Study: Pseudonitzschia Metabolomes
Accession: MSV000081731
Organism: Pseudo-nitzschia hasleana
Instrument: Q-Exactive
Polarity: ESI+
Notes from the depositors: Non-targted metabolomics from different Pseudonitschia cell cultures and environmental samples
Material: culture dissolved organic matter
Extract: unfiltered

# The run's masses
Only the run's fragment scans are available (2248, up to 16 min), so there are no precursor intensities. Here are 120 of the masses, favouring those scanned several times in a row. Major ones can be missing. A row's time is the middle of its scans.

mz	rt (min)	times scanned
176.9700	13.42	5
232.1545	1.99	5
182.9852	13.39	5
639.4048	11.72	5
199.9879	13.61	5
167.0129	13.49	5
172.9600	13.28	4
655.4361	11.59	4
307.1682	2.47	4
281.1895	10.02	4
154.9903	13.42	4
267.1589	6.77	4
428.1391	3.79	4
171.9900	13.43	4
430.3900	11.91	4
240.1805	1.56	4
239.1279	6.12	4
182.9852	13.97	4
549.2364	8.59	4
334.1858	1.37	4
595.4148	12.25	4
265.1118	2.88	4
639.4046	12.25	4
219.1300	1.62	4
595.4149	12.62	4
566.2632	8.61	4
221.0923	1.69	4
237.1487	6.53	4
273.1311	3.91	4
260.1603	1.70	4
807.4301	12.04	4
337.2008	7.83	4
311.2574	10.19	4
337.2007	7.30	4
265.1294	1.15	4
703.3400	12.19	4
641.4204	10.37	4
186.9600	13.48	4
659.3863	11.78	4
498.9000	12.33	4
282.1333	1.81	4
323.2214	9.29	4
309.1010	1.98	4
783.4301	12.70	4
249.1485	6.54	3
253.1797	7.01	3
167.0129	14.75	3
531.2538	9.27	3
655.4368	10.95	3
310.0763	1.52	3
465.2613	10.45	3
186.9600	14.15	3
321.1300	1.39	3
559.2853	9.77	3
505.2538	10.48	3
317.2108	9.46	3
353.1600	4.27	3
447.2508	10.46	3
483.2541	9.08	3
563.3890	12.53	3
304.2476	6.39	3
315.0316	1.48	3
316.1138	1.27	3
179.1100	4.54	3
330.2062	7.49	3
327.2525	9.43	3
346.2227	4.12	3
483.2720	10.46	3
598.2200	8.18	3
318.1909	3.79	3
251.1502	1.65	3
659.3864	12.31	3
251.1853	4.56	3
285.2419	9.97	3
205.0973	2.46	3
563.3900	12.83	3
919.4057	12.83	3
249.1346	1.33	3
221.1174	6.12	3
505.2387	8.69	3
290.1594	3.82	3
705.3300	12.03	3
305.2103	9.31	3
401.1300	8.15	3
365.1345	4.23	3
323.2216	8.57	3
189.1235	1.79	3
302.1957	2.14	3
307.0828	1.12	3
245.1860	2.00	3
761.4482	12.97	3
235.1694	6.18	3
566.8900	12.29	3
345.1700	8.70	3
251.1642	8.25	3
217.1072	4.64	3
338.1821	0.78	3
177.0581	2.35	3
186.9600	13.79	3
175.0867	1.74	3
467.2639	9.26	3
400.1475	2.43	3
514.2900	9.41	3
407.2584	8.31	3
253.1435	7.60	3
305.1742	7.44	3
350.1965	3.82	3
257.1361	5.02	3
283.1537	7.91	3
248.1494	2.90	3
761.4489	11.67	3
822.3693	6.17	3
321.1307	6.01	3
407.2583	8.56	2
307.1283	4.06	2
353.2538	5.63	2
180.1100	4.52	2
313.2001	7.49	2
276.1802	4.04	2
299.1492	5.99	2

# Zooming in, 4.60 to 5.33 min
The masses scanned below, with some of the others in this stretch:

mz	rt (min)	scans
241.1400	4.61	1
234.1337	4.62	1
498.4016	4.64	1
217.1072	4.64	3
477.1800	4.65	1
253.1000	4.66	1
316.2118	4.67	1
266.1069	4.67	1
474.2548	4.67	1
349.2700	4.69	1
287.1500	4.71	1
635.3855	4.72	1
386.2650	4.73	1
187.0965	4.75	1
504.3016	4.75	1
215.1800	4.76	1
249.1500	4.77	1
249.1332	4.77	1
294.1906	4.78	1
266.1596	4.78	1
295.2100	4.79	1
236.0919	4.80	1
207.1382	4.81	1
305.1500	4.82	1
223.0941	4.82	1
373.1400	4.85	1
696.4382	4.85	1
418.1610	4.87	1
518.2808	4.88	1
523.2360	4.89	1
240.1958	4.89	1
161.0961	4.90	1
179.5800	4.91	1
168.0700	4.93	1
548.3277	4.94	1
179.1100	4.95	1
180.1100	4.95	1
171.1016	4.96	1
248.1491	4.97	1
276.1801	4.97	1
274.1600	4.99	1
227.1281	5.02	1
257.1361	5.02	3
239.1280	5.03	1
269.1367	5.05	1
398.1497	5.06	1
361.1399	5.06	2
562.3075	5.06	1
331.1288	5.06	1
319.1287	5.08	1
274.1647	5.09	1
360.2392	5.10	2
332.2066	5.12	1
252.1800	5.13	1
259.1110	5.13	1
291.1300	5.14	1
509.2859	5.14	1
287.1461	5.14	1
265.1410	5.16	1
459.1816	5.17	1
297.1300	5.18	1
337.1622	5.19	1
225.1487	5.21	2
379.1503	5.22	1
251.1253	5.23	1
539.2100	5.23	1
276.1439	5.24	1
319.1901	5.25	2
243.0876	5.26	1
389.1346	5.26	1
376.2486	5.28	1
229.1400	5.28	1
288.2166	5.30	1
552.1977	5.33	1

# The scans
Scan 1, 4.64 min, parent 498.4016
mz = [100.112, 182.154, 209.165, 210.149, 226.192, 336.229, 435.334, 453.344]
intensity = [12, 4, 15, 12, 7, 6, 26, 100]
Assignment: Neutral losses: C2H7N to 453.344. By mass alone: 100.112 C6H14N+. Formula: undetermined. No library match.

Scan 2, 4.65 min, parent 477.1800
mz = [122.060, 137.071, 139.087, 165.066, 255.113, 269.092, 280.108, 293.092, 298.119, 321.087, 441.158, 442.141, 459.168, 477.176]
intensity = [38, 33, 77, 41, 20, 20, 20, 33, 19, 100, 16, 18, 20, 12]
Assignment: Tentative formulas, best first: C23H22FN8O3+ 0.66; C18H35N2NaO7PS+ 0.26. Top candidate: [M+H]+ of C23H21FN8O3. If C23H22FN8O3+: assigned product ions: 459.168 C23H20FN8O2+, 441.158 C23H18FN8O+, 298.119 C16H16N3O3+, 293.092 C17H13N2O3+, 280.108 C16H14N3O2+, 269.092 C15H13N2O3+, 255.113 C15H15N2O2+, 165.066 C8H9N2O2+, 139.087 C7H11N2O+, 137.071 C7H9N2O+, 122.060 C7H8NO+. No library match.

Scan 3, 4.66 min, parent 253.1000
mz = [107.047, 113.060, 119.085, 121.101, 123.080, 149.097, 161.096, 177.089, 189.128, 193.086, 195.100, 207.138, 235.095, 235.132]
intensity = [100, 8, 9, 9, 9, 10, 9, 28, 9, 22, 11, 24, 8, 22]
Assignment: By mass alone: 149.097 C10H13O+, 123.080 C8H11O+, 121.101 C9H13+, 119.085 C9H11+, 113.060 C6H9O2+. Formula: undetermined. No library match.

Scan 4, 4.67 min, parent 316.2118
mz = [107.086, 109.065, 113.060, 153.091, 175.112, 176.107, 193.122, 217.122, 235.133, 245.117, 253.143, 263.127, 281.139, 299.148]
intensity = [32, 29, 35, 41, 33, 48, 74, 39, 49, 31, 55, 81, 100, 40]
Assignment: Tentative composition C16H30NO5+. This ion alone may not settle the call. (p = 0.62).
Peaks:
- 107.086: C8H11+
- 109.065: C7H9O+
- 113.060: C6H9O2+
- 153.091: C9H13O2+ (loss of C7H17NO3)
- 217.122: C14H17O2+
- 235.133: C14H19O3+
- 253.143: C14H21O4+

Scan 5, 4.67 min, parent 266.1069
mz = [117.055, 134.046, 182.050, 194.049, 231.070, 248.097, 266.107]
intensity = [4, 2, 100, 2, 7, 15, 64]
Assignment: Likely CSc1nc(NCC=C(C)CO)c2[nH]cnc2n1 (C11H15N5OS, [M+H]+). (p = 0.80).
Peaks:
- 182.050: C6H8N5S+ (piece *Nc1nc(SC)nc2nc[nH]c12)
- 231.070: C11H11N4S+ (loss of H2O + NH3)
- 248.097: C11H14N5S+ (loss of H2O)
- 266.107: C11H16N5OS+ precursor
Ranked candidates for C11H15N5OS [M+H]+:
- CSc1nc(NCC=C(C)CO)c2[nH]cnc2n1 (0.80)
- none of these (0.20)

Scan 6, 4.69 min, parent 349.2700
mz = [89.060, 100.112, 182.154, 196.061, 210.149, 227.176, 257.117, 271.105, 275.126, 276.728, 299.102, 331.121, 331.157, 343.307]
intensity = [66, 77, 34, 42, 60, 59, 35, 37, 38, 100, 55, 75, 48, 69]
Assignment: By mass alone: 100.112 C6H14N+, 89.060 C4H9O2+. Formula: undetermined. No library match.

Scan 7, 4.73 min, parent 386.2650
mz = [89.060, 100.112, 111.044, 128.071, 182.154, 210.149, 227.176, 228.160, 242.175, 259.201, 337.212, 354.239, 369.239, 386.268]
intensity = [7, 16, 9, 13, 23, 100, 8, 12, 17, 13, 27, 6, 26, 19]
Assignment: Ion C19H36N3O5+, likely [M+H]+ of C19H35N3O5; structure open. (p = 0.92).
Peaks:
- 100.112: C6H14N+
- 111.044: C6H7O2+
- 128.071: C6H10NO2+
- 182.154: C11H20NO+
- 210.149: C12H20NO2+ (loss of C7H16N2O3)
- 227.176: C12H23N2O2+ (loss of C7H13NO3)
- 228.160: C12H22NO3+ (loss of C7H14N2O2)
- 242.175: C13H24NO3+ (loss of C6H12N2O2)
- 259.201: C13H27N2O3+ (loss of C6H9NO2)
- 337.212: C18H29N2O4+
- 354.239: C18H32N3O4+ (loss of CH4O)
- 369.239: C19H33N2O5+ (loss of NH3)
- 386.268: C19H36N3O5+ precursor

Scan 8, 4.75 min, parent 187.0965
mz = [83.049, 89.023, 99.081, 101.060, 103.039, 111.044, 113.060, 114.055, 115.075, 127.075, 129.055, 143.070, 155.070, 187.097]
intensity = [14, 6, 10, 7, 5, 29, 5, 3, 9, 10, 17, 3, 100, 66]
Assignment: Composition C9H15O4+; not identified further. (p = 0.99).
Peaks:
- 83.049: C5H7O+ (loss of C4H8O3)
- 89.023: C3H5O3+ (loss of C6H10O)
- 99.081: C6H11O+ (loss of C3H4O3)
- 101.060: C5H9O2+ (loss of C4H6O2)
- 103.039: C4H7O3+ (loss of C5H8O)
- 111.044: C6H7O2+ (loss of C3H8O2)
- 113.060: C6H9O2+ (loss of C3H6O2)
- 115.075: C6H11O2+ (loss of C3H4O2)
- 127.075: C7H11O2+ (loss of C2H4O2)
- 129.055: C6H9O3+ (loss of C3H6O)
- 155.070: C8H11O3+ (loss of CH4O)
- 187.097: C9H15O4+ precursor

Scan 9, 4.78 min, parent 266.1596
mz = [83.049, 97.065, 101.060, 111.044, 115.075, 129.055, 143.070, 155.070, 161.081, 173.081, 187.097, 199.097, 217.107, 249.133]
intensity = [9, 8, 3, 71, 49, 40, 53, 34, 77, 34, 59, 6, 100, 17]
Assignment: Ion C11H24NO6+, likely [M+NH4]+ of C11H20O6; structure open. (p = 1.00).
Peaks:
- 83.049: C5H7O+
- 97.065: C6H9O+
- 111.044: C6H7O2+
- 115.075: C6H11O2+ (loss of C5H13NO4)
- 129.055: C6H9O3+
- 143.070: C7H11O3+
- 155.070: C8H11O3+
- 161.081: C7H13O4+ (loss of C4H11NO2)
- 173.081: C8H13O4+
- 187.097: C9H15O4+
- 199.097: C10H15O4+
- 217.107: C10H17O5+
- 249.133: C11H21O6+ (loss of NH3)
Ranked candidates for C11H20O6 [M+NH4]+:
- 6-O-[2-(2-hydroxyethoxy)ethyl] 1-O-methyl hexanedioate, COC(=O)CCCCC(=O)OCCOCCO (in silico) (0.15)
- O=C(O)CCCCCC(=O)OCCOCCO (in silico) (0.03)
- none of these (0.82)

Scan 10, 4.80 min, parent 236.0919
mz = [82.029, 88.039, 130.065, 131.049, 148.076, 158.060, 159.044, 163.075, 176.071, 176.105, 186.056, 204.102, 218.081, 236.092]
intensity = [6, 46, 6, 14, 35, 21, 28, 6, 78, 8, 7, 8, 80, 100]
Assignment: Composition C12H14NO4+; not identified further. (p = 0.99).
Peaks:
- 82.029: C4H4NO+ (loss of C8H10O3)
- 88.039: C3H6NO2+ (loss of C9H8O2)
- 130.065: C9H8N+ (loss of C3H6O4)
- 131.049: C9H7O+ (loss of C3H7NO3)
- 148.076: C9H10NO+ (loss of C3H4O3)
- 158.060: C10H8NO+ (loss of C2H6O3)
- 159.044: C10H7O2+ (loss of C2H7NO2)
- 163.075: C10H11O2+ (loss of C2H3NO2)
- 176.071: C10H10NO2+ (loss of C2H4O2)
- 186.056: C11H8NO2+
- 218.081: C12H12NO3+ (loss of H2O)
- 236.092: C12H14NO4+ precursor

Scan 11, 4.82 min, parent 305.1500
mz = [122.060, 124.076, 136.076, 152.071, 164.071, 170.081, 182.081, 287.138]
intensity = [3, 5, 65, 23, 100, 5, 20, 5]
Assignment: Composition C16H21N2O4+; not identified further. (p = 1.00).
Peaks:
- 124.076: C7H10NO+ (loss of C9H11NO3)
- 136.076: C8H10NO+ (loss of C8H11NO3)
- 152.071: C8H10NO2+ (loss of C8H11NO2)
- 164.071: C9H10NO2+ (loss of C7H11NO2)
- 170.081: C8H12NO3+ (loss of C8H9NO)
- 182.081: C9H12NO3+ (loss of C7H9NO)

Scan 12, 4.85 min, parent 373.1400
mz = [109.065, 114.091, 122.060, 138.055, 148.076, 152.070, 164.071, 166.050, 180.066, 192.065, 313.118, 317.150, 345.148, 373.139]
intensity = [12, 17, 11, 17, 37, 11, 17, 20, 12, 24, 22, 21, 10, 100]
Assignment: Tentative composition C19H21N2O6+. (p = 0.56).
Peaks:
- 109.065: C7H9O+
- 114.091: C6H12NO+
- 122.060: C7H8NO+
- 138.055: C7H8NO2+
- 148.076: C9H10NO+
- 152.070: C8H10NO2+
- 164.071: C9H10NO2+
- 166.050: C8H8NO3+
- 180.066: C9H10NO3+ (loss of C10H11NO3)
- 192.065: C10H10NO3+ (loss of C9H11NO3)
- 313.118: C17H17N2O4+ (loss of C2H4O2)
- 317.150: C17H21N2O4+ (loss of C2O2)
- 373.139: C19H21N2O6+ precursor

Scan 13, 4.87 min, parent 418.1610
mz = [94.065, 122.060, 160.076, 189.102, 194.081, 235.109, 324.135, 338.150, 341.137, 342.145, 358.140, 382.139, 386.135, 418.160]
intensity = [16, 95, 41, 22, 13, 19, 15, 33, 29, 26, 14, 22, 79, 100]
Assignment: Ion C20H24N3O7+, likely [M+H]+ of C20H23N3O7; structure open. (p = 0.83).
Peaks:
- 94.065: C6H8N+
- 122.060: C7H8NO+
- 160.076: C10H10NO+
- 189.102: C11H13N2O+
- 194.081: C10H12NO3+
- 235.109: C12H15N2O3+ (loss of C8H9NO4)
- 324.135: C18H18N3O3+ (loss of C2H6O4)
- 338.150: C19H20N3O3+ (loss of CH4O4)
- 341.137: C18H19N3O4+•
- 342.145: C18H20N3O4+ (loss of C2H4O3)
- 358.140: C18H20N3O5+ (loss of C2H4O2)
- 382.139: C20H20N3O5+ (loss of 2 H2O)
- 386.135: C19H20N3O6+ (loss of CH4O)
- 418.160: C20H24N3O7+ precursor

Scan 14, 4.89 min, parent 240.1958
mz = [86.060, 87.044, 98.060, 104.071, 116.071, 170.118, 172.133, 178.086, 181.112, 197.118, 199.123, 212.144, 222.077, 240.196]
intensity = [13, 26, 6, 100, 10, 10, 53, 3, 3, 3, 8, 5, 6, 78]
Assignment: Ion C14H26NO2+, likely [M+H]+ of C14H25NO2; structure open. (p = 0.91).
Peaks:
- 86.060: C4H8NO+ (loss of C10H18O)
- 87.044: C4H7O2+ (loss of C10H19N)
- 98.060: C5H8NO+ (loss of C9H18O)
- 104.071: C4H10NO2+ (loss of C10H16)
- 116.071: C5H10NO2+ (loss of C9H16)
- 170.118: C9H16NO2+ (loss of C5H10)
- 172.133: C9H18NO2+ (loss of C5H8)
- 240.196: C14H26NO2+ precursor
Ranked candidates for C14H25NO2 [M+H]+:
- CC(C)=CCN(CC=C(C)C)CCCC(=O)O (in silico) (0.11)
- none of these (0.89)

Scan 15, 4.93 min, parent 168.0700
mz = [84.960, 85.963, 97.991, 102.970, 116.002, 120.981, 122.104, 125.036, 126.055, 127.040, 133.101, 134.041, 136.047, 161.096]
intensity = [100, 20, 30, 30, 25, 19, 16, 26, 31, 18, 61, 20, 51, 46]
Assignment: By mass alone: 133.101 C10H13+. Formula: undetermined. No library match.

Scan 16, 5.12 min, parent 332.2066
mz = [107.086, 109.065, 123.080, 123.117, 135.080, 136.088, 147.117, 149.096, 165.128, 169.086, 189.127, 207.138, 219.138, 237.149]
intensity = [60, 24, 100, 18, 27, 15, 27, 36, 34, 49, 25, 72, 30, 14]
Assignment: Ion C16H30NO6+, likely [M+NH4]+ of C16H26O6; structure open. (p = 0.98).
Peaks:
- 107.086: C8H11+
- 109.065: C7H9O+
- 123.080: C8H11O+
- 123.117: C9H15+
- 135.080: C9H11O+
- 136.088: C9H12O+•
- 147.117: C11H15+
- 149.096: C10H13O+
- 165.128: C11H17O+ (loss of C5H13NO5)
- 169.086: C9H13O3+ (loss of C7H17NO3)
- 189.127: C13H17O+
- 207.138: C13H19O2+
- 219.138: C14H19O2+
- 237.149: C14H21O3+

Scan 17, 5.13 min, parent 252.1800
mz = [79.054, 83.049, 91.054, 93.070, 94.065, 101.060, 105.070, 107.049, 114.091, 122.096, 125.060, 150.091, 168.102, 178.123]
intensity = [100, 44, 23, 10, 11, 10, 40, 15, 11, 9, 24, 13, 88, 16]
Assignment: By mass alone: 122.096 C8H12N+, 105.070 C8H9+, 94.065 C6H8N+, 93.070 C7H9+, 91.054 C7H7+, 79.054 C6H7+. Tentative formulas, best first: C11H26NO5+ 0.47. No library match.

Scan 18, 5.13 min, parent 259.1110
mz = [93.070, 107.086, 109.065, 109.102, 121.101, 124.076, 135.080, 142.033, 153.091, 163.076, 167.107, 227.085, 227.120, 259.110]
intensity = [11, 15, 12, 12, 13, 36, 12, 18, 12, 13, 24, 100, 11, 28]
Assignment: Ion C11H19N2O3S+, likely [M+H]+ of C11H18N2O3S; structure open. (p = 0.94).
Peaks:
- 93.070: C7H9+ (loss of C4H10N2O3S)
- 107.086: C8H11+ (loss of C3H8N2O3S)
- 109.065: C7H9O+ (loss of C4H10N2O2S)
- 109.102: C8H13+ (loss of C3H6N2O3S)
- 121.101: C9H13+ (loss of C2H6N2O3S)
- 124.076: C7H10NO+ (loss of C4H9NO2S)
- 135.080: C9H11O+ (loss of C2H8N2O2S)
- 142.033: C6H8NOS+ (loss of C5H11NO2)
- 153.091: C9H13O2+ (loss of C2H6N2OS)
- 163.076: C10H11O2+
- 167.107: C10H15O2+ (loss of CH4N2OS)
- 227.085: C10H15N2O2S+ (loss of CH4O)
- 259.110: C11H19N2O3S+ precursor
Ranked candidates for C11H18N2O3S [M+H]+:
- COC(=O)CCCCC1SCC2NC(=O)NC21 (0.17)
- none of these (0.83)

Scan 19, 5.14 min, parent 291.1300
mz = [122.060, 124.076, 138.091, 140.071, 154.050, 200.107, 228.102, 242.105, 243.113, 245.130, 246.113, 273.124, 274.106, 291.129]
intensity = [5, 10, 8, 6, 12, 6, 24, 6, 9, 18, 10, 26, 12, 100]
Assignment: By mass alone: 154.050 C7H8NO3+, 140.071 C7H10NO2+, 138.091 C8H12NO+, 124.076 C7H10NO+, 122.060 C7H8NO+. Formula: undetermined. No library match.

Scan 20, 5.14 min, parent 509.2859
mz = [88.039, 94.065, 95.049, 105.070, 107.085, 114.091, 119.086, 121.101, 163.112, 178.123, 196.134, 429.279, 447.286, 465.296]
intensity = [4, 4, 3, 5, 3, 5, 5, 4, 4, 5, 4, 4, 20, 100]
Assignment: Tentative composition C26H41N2O8+. (p = 0.65).
Peaks:
- 88.039: C3H6NO2+
- 105.070: C8H9+
- 114.091: C6H12NO+
- 119.086: C9H11+
- 163.112: C11H15O+
- 178.123: C11H16NO+
- 447.286: C25H39N2O5+ (loss of CH2O3)
- 465.296: C25H41N2O6+ (loss of CO2)

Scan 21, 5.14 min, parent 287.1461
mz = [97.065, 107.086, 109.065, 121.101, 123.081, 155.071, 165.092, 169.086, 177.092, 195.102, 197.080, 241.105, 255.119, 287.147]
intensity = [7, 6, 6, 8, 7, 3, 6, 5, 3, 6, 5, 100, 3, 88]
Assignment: Tentative composition C12H24NaO6+. This ion alone may not settle the call. (p = 0.62).
Peaks:
- 97.065: C6H9O+
- 107.086: C8H11+
- 109.065: C7H9O+
- 121.101: C9H13+
- 123.081: C8H11O+
- 165.092: C10H13O2+
- 169.086: C9H13O3+
- 195.102: C11H15O3+
- 241.105: C10H18NaO5+ (loss of C2H6O)
- 287.147: C12H24NaO6+ precursor

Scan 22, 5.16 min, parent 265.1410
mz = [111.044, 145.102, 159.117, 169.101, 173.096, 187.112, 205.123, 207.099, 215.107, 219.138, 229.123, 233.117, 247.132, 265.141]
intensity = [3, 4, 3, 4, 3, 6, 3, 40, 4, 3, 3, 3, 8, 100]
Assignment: Ion C13H22NaO4+, likely [M+Na]+ of C13H22O4; structure open. (p = 0.80).
Peaks:
- 111.044: C6H7O2+ (loss of C7H15NaO2)
- 145.102: C11H13+
- 159.117: C12H15+
- 169.101: C13H13+
- 173.096: C12H13O+
- 187.112: C13H15O+
- 205.123: C13H17O2+
- 207.099: C10H16NaO3+ (loss of C3H6O)
- 247.132: C13H20NaO3+ (loss of H2O)
- 265.141: C13H22NaO4+ precursor

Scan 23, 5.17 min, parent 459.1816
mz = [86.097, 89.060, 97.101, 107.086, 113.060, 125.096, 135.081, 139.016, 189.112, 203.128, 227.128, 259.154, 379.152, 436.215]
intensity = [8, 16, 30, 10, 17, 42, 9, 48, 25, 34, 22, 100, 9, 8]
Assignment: By mass alone: 135.081 C9H11O+, 125.096 C8H13O+, 113.060 C6H9O2+, 107.086 C8H11+, 97.101 C7H13+, 89.060 C4H9O2+, 86.097 C5H12N+. Formula: undetermined. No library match.

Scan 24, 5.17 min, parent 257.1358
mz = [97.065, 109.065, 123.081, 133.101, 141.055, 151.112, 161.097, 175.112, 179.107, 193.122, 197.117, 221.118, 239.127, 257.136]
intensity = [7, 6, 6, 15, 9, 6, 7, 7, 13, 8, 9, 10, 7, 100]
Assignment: By mass alone: 133.101 C10H13+. Formula: undetermined. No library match.

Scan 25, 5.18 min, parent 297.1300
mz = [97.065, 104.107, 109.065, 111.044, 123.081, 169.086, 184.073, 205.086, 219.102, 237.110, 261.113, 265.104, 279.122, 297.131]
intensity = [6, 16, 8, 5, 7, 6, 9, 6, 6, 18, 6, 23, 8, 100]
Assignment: Neutral losses: CH4O to 265.104. By mass alone: 169.086 C9H13O3+, 123.081 C8H11O+, 111.044 C6H7O2+, 109.065 C7H9O+, 104.107 C5H14NO+, 97.065 C6H9O+. Formula: undetermined. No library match.

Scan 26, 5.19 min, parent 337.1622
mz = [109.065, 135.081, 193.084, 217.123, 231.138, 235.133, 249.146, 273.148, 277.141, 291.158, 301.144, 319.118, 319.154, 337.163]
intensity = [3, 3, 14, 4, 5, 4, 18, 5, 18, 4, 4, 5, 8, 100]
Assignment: Elutes with scan 16, and the two masses fit one molecule, C16H26O6, as [M+NH4]+ there and [M+Na]+ here. So this ion is probably C16H26NaO6+.
Peaks:
- 109.065: C7H9O+
- 135.081: C9H11O+
- 193.084: C9H14NaO3+ (loss of C7H12O3)
- 217.123: C14H17O2+
- 231.138: C15H19O2+
- 235.133: C14H19O3+
- 249.146: C13H22NaO3+ (loss of C3H4O3)
- 277.141: C14H22NaO4+ (loss of C2H4O2)
- 337.163: C16H26NaO6+ precursor

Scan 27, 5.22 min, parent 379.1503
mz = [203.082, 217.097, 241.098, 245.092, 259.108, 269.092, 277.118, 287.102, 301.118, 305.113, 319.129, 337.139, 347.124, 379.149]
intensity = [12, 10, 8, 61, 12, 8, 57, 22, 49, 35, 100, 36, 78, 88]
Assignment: Ion C18H23N2O7+, likely [M+H]+ of C18H22N2O7; structure open. (p = 0.87).
Peaks:
- 203.082: C11H11N2O2+ (loss of C7H12O5)
- 217.097: C12H13N2O2+ (loss of C6H10O5)
- 241.098: C14H13N2O2+ (loss of C4H10O5)
- 245.092: C13H13N2O3+ (loss of C5H10O4)
- 259.108: C14H15N2O3+ (loss of C4H8O4)
- 269.092: C15H13N2O3+
- 277.118: C14H17N2O4+ (loss of C4H6O3)
- 287.102: C15H15N2O4+ (loss of C3H8O3)
- 301.118: C16H17N2O4+ (loss of C2H6O3)
- 305.113: C15H17N2O5+ (loss of C3H6O2)
- 319.129: C16H19N2O5+ (loss of C2H4O2)
- 337.139: C16H21N2O6+ (loss of C2H2O)
- 347.124: C17H19N2O6+ (loss of CH4O)
- 379.149: C18H23N2O7+ precursor

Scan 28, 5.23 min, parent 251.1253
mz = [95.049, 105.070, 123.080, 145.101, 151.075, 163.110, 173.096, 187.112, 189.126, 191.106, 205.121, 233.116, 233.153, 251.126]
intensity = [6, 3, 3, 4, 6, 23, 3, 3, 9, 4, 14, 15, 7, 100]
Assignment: Ion C12H20NaO4+, likely [M+Na]+ of C12H20O4; structure open. (p = 0.79).
Peaks:
- 95.049: C6H7O+ (loss of C6H13NaO3)
- 105.070: C8H9+
- 123.080: C8H11O+ (loss of C4H9NaO3)
- 145.101: C11H13+
- 151.075: C9H11O2+
- 163.110: C9H16NaO+ (loss of C3H4O3)
- 173.096: C12H13O+
- 191.106: C12H15O2+
- 205.121: C11H18NaO2+ (loss of CH2O2)
- 233.116: C12H18NaO3+ (loss of H2O)
- 251.126: C12H20NaO4+ precursor

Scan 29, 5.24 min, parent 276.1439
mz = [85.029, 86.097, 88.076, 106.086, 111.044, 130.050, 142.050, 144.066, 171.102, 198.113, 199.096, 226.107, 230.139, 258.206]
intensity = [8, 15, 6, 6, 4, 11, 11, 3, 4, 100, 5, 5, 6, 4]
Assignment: Ion C12H22NO6+, likely [M+H]+ of C12H21NO6; structure open. (p = 0.98). Class: Carboxylic acids and derivatives.
Peaks:
- 85.029: C4H5O2+ (loss of C8H17NO4)
- 86.097: C5H12N+ (loss of C7H10O6)
- 88.076: C4H10NO+ (loss of C8H12O5)
- 106.086: C4H12NO2+ (loss of C8H10O4)
- 130.050: C5H8NO3+ (loss of C7H14O3)
- 142.050: C6H8NO3+ (loss of C6H14O3)
- 171.102: C9H15O3+ (loss of C3H7NO3)
- 198.113: C10H16NO3+ (loss of C2H6O3)
- 199.096: C10H15O4+ (loss of C2H7NO2)
- 226.107: C11H16NO4+
- 230.139: C11H20NO4+ (loss of CH2O2)

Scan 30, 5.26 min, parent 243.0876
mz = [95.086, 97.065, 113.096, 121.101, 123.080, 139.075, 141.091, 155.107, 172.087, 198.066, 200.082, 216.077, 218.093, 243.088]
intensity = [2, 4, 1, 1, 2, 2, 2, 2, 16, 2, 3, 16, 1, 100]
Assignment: Likely lumichrome, Cc1cc2nc3[nH]c(=O)[nH]c(=O)c3nc2cc1C or a close isomer (C12H10N4O2, [M+H]+). (p = 0.85). Class: Pteridines and derivatives.
Peaks:
- 172.087: C10H10N3+ (loss of C2HNO2)
- 198.066: C11H8N3O+ (loss of CH3NO)
- 200.082: C11H10N3O+ (loss of HNCO)
- 216.077: C11H10N3O2+ (loss of HCN)
- 243.088: C12H11N4O2+ precursor
Ranked candidates for C12H10N4O2 [M+H]+:
- lumichrome, Cc1cc2nc3[nH]c(=O)[nH]c(=O)c3nc2cc1C (0.35)
- 8,9-dimethyl-1H-pyrimido[5,4-c]cinnoline-2,4-dione, Cc1cc2nnc3c(=O)[nH]c(=O)[nH]c3c2cc1C (0.07)
- none of these (0.58)

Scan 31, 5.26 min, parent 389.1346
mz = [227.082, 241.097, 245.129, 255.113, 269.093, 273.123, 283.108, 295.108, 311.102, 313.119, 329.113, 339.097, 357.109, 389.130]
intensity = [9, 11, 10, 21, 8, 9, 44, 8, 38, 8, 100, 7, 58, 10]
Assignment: Ion C19H21N2O7+, likely [M+H]+ of C19H20N2O7; structure open. (p = 0.81).
Peaks:
- 227.082: C13H11N2O2+ (loss of C6H10O5)
- 241.097: C14H13N2O2+ (loss of C5H8O5)
- 245.129: C14H17N2O2+ (loss of C5H4O5)
- 255.113: C15H15N2O2+ (loss of C4H6O5)
- 269.093: C15H13N2O3+ (loss of C4H8O4)
- 273.123: C15H17N2O3+ (loss of C4H4O4)
- 283.108: C16H15N2O3+ (loss of C3H6O4)
- 295.108: C17H15N2O3+ (loss of C2H6O4)
- 311.102: C17H15N2O4+ (loss of C2H6O3)
- 313.119: C17H17N2O4+ (loss of C2H4O3)
- 329.113: C17H17N2O5+ (loss of C2H4O2)
- 339.097: C18H15N2O5+
- 357.109: C18H17N2O6+ (loss of CH4O)
- 389.130: C19H21N2O7+ precursor

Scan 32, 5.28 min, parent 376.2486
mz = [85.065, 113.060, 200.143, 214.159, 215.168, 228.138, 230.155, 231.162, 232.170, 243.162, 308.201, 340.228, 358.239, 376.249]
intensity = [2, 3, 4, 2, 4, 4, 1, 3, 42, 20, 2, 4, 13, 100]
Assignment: Composition C22H34NO4+; not identified further. (p = 1.00).
Peaks:
- 85.065: C5H9O+
- 113.060: C6H9O2+
- 200.143: C14H18N+ (loss of C8H16O4)
- 214.159: C15H20N+ (loss of C7H14O4)
- 228.138: C15H18NO+ (loss of C7H16O3)
- 232.170: C15H22NO+ (loss of C7H12O3)
- 243.162: C16H21NO+•
- 308.201: C21H26NO+
- 340.228: C22H30NO2+ (loss of 2 H2O)
- 358.239: C22H32NO3+ (loss of H2O)
- 376.249: C22H34NO4+ precursor

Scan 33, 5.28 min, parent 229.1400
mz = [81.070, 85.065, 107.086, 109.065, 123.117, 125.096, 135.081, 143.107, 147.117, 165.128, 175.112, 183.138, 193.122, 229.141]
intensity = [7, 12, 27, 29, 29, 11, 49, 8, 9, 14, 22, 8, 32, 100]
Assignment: Formula: undetermined. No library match.

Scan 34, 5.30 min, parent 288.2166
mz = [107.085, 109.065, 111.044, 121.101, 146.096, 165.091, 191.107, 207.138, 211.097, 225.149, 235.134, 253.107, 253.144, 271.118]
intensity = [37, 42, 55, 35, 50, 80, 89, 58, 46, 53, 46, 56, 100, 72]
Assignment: Formula: undetermined. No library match.

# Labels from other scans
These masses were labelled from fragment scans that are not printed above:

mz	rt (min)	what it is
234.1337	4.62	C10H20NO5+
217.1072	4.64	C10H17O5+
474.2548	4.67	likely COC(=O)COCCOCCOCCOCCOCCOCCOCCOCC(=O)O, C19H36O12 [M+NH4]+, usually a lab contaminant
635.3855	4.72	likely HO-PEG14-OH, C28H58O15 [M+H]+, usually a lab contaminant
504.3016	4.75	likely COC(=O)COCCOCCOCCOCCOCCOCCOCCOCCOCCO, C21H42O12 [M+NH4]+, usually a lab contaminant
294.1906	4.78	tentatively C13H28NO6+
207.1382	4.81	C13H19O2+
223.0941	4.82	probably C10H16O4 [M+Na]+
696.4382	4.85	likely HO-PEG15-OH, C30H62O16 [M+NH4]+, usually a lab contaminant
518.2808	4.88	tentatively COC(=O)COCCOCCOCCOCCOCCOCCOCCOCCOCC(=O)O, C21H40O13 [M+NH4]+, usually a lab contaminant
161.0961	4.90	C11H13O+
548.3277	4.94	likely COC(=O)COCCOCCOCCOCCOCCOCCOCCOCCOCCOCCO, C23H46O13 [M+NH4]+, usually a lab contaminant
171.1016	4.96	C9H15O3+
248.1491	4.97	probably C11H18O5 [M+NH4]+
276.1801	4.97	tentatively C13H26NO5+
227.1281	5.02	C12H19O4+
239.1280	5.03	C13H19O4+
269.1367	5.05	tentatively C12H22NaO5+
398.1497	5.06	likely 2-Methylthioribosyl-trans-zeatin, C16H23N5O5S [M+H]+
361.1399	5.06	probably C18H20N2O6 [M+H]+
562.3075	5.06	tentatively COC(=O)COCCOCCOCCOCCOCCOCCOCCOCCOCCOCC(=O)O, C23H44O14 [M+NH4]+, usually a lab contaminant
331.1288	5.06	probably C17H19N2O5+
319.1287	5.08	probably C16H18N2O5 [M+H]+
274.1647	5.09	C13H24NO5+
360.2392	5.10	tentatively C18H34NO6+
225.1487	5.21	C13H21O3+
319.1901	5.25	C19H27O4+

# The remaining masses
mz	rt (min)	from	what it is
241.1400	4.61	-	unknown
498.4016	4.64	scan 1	unknown
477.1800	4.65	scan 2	unknown
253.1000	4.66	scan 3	unknown
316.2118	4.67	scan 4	tentatively C16H30NO5+
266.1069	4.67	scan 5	likely CSc1nc(NCC=C(C)CO)c2[nH]cnc2n1, C11H15N5OS [M+H]+
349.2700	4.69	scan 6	unknown
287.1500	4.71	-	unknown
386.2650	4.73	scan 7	probably C19H35N3O5 [M+H]+
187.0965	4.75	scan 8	C9H15O4+
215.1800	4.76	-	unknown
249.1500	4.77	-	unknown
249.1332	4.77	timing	probably [M+H]+ of the molecule that gives 266.1596 (C11H20O6)
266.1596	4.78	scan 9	probably C11H20O6 [M+NH4]+
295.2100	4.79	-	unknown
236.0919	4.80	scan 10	C12H14NO4+
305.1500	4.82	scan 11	C16H21N2O4+
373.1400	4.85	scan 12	tentatively C19H21N2O6+
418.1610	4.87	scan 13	probably C20H23N3O7 [M+H]+
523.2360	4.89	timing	probably [M+Na]+ of the molecule that gives 518.2808 (tentatively COC(=O)COCCOCCOCCOCCOCCOCCOCCOCCOCC(=O)O), usually a lab contaminant
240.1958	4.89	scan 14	probably C14H25NO2 [M+H]+
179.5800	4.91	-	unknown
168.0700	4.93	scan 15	unknown
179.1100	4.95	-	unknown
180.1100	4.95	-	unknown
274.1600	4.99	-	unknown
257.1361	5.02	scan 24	unknown
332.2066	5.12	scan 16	probably C16H26O6 [M+NH4]+
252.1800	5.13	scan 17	unknown
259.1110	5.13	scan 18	probably C11H18N2O3S [M+H]+
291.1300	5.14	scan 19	unknown
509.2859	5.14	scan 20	tentatively C26H41N2O8+
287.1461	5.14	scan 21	tentatively C12H24NaO6+
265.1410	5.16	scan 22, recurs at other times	probably C13H22O4 [M+Na]+ (perhaps background, or a peak's tail)
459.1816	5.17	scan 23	unknown
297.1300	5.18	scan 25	unknown
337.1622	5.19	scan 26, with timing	probably [M+Na]+ of the molecule that gives 332.2066 (C16H26O6)
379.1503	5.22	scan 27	probably C18H22N2O7 [M+H]+
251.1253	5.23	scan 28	probably C12H20O4 [M+Na]+
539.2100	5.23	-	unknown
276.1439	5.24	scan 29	probably C12H21NO6 [M+H]+
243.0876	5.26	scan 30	likely lumichrome or an isomer, C12H10N4O2 [M+H]+
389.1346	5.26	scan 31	probably C19H20N2O7 [M+H]+
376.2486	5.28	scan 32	C22H34NO4+
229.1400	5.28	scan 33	unknown
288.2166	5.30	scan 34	unknown
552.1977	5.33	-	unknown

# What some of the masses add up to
- At 4.78 min, 2 masses probably come from one molecule, C11H20O6: 266.1596 [M+NH4]+ and 249.1332 [M+H]+.
- At 4.88 min, 2 masses probably come from one molecule, tentatively COC(=O)COCCOCCOCCOCCOCCOCCOCCOCCOCC(=O)O (C21H40O13), usually a lab contaminant: 518.2808 [M+NH4]+ and 523.2360 [M+Na]+.
- At 5.12 min, 2 masses probably come from one molecule, C16H26O6: 332.2066 [M+NH4]+ and 337.1622 [M+Na]+.